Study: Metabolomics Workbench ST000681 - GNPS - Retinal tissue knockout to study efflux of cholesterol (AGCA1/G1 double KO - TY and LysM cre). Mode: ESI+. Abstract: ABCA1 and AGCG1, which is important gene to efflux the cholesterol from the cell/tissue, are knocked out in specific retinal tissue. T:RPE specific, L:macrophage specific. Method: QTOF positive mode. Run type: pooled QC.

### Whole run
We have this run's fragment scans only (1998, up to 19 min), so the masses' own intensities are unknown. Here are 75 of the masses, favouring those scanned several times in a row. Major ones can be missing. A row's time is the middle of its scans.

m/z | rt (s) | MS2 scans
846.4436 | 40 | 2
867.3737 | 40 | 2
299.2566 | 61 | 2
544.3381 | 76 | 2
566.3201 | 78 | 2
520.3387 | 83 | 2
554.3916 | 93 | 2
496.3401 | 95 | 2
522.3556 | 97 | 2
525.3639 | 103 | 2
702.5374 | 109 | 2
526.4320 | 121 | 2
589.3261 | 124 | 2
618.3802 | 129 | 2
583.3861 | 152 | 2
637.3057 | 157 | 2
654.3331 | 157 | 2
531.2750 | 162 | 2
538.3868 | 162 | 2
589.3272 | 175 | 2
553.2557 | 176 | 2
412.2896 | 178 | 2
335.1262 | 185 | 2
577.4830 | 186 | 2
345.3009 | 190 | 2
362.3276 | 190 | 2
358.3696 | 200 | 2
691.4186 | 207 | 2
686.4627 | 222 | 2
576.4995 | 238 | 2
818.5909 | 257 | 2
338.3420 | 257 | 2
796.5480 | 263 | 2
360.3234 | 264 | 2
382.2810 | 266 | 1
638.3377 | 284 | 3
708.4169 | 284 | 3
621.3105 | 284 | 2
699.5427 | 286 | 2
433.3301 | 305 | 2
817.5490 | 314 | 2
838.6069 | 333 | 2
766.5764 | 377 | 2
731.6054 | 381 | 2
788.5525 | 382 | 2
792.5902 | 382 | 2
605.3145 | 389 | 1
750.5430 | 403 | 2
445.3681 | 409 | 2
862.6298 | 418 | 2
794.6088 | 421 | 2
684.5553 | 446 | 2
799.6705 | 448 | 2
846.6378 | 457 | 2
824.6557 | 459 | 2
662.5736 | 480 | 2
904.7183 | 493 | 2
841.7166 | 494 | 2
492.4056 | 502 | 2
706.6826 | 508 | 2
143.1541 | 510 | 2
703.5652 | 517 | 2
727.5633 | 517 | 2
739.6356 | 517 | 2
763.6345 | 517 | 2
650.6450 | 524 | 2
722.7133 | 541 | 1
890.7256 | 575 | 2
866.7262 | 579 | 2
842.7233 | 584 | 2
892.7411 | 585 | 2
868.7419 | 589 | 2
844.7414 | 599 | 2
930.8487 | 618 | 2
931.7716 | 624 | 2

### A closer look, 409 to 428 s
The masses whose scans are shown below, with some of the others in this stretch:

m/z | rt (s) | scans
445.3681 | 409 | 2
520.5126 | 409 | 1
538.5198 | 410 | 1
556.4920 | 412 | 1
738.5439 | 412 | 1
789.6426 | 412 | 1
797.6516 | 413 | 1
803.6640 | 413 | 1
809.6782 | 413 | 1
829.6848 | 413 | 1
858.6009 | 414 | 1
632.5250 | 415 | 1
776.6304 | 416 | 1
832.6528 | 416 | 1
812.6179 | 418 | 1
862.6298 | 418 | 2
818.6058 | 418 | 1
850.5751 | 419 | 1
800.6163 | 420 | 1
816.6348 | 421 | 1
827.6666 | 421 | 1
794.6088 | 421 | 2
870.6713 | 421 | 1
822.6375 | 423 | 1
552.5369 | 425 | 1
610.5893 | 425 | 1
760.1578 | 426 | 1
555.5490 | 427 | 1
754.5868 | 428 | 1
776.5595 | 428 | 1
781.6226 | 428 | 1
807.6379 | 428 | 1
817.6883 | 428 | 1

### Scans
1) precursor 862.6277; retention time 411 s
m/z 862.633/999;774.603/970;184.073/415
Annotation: A weak lead: PC 42:6, C50H88NO8P, [M+H]+. This scan alone may not settle the call. Estimated probability 0.67.
Peak formulas, by exact mass: 862.633 precursor; 184.073 C5H15NO4P+

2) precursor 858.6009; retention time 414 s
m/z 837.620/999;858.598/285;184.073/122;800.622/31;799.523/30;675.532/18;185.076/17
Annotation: Best ion formula, uncertain: C50H85NO8P+. This scan alone may not settle the call. Much of the strong signal is not assigned to this ion.

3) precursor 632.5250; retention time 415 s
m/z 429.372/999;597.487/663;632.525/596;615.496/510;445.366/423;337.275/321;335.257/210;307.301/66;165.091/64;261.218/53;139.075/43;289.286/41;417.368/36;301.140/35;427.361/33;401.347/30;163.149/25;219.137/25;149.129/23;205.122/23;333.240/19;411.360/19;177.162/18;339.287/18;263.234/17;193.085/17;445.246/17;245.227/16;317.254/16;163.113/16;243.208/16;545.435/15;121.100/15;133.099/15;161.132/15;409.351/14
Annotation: The ion is C39H70NO5+. Estimated probability 1.00.
Peak formulas, by exact mass: 632.525 precursor; 615.496 C39H67O5+ loss of NH3; 597.487 C39H65O4+ loss of H2O + NH3; 445.366 C29H49O3+; 429.372 C29H49O2+; 335.257 C21H35O3+; 307.301 C21H39O+; 165.091 C10H13O2+; 139.075 C8H11O2+

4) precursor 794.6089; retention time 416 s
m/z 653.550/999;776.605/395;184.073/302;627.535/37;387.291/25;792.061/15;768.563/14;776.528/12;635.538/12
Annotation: Ion C46H85NO7P+, likely [M+H]+ of C46H84NO7P; structure open. Estimated probability 0.84. Likely class: Glycerophospholipids.
Peak formulas, by exact mass: 184.073 C5H15NO4P+

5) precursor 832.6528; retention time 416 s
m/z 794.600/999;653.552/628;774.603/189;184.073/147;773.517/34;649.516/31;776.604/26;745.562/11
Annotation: Best ion formula, uncertain: C45H91N3O8P+. Another ion of the same compound would help confirm this.

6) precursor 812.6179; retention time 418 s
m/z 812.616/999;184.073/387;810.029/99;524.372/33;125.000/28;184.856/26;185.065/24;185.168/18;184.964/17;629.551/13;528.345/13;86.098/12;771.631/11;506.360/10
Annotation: PC 38:3, C46H86NO8P, [M+H]+; phosphatidylcholine by its class-specific fragments.
Peak formulas, by exact mass: 812.616 precursor; 524.372 C26H55NO7P+; 184.073 C5H15NO4P+; 125.000 C2H6O4P+

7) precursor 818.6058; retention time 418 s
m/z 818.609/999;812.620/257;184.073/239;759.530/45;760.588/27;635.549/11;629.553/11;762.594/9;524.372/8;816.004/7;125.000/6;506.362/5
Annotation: Best ion formula, uncertain: C48H85NO7P+.

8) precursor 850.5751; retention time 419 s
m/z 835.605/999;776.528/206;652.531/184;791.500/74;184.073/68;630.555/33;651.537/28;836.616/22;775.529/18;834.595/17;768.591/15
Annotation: Appears at about the same time as scan 6, and the two masses fit one molecule, C46H86NO8P, as [M+H]+ there and [M+K]+ here. So this ion is probably C46H86KNO8P+.

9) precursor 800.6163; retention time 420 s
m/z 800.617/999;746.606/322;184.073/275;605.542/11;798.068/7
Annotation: Ion C45H87NO8P+, likely [M+H]+ of C45H86NO8P; structure open. Estimated probability 0.81. Likely class: Glycerophospholipids.
Peak formulas, by exact mass: 800.617 precursor; 746.606 C42H85NO7P+ loss of C3H2O; 184.073 C5H15NO4P+

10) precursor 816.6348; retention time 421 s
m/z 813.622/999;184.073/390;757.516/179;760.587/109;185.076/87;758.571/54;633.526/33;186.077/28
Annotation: Best ion formula, uncertain: C45H88N2O8P+. The selected precursor is its M+1 isotope peak.

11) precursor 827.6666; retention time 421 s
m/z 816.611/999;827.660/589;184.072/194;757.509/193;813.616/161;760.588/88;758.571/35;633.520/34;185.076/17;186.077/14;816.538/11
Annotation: Best ion formula, uncertain: C47H92N2O7P+. Much of the strong signal is not assigned to this ion.

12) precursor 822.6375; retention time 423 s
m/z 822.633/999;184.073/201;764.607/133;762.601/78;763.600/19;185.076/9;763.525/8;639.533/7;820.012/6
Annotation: [M+H]+ of PC O-40:5, C48H88NO7P (rule-based lipid annotation).
Peak formulas, by exact mass: 822.633 precursor; 764.607 C46H85O6P+•; 763.600 C46H84O6P+ loss of C2H5NO; 184.073 C5H15NO4P+

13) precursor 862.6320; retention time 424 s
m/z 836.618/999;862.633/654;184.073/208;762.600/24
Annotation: A weak lead: PC 42:6, C50H88NO8P, [M+H]+. Estimated probability 0.64.
Peak formulas, by exact mass: 862.633 precursor; 836.618 C48H87NO8P+ loss of C2H2; 184.073 C5H15NO4P+

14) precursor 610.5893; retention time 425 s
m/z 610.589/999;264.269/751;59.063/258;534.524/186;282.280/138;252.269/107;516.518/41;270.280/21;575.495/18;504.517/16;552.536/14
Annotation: Likely inorganic or metal-containing ion. This scan alone may not settle the call. Estimated probability 0.78.

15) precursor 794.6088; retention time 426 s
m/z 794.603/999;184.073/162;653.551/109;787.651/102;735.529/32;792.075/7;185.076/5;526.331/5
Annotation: Ion C46H85NO7P+, likely [M+H]+ of C46H84NO7P; structure open. Estimated probability 0.80.
Peak formulas, by exact mass: 794.603 precursor; 735.529 C43H76O7P+ loss of C3H9N; 184.073 C5H15NO4P+

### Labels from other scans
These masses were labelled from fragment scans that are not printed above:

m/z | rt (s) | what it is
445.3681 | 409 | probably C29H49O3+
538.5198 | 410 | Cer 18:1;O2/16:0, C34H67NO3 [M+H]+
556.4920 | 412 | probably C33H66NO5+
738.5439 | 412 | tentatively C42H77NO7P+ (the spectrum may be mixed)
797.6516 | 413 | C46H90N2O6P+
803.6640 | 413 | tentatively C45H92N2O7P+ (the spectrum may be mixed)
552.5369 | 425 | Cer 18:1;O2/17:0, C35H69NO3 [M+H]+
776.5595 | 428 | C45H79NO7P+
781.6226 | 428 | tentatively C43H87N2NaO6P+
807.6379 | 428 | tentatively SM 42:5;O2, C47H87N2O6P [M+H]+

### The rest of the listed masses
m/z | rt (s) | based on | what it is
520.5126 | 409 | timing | probably [M+H-H2O]+ of the molecule that gives 538.5198 (Cer 18:1;O2/16:0)
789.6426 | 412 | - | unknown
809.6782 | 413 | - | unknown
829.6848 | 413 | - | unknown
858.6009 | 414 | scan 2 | tentatively C50H85NO8P+ (the spectrum may be mixed)
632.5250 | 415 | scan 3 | C39H70NO5+
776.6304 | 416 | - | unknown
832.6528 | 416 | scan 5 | tentatively C45H91N3O8P+
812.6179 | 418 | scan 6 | PC 38:3, C46H86NO8P [M+H]+
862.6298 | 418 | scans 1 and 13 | tentatively PC 42:6, C50H88NO8P [M+H]+
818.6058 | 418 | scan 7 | tentatively C48H85NO7P+
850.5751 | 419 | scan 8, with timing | probably [M+K]+ of the molecule that gives 812.6179 (PC 38:3)
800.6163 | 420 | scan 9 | probably C45H86NO8P [M+H]+
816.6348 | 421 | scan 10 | perhaps an isotope peak of C45H88N2O8P+
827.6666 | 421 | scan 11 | tentatively C47H92N2O7P+ (the spectrum may be mixed)
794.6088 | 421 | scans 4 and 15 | probably C46H84NO7P [M+H]+
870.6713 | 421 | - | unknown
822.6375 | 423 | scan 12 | PC O-40:5, C48H88NO7P [M+H]+
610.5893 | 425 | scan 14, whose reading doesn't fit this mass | unknown
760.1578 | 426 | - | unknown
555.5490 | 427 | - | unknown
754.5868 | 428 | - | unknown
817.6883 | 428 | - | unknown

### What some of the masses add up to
- At 410 s, 2 masses probably come from one molecule, Cer 18:1;O2/16:0 (C34H67NO3): 538.5198 [M+H]+ and 520.5126 [M+H-H2O]+.
- At 418 s, 2 masses probably come from one molecule, PC 38:3 (C46H86NO8P): 812.6179 [M+H]+ and 850.5751 [M+K]+.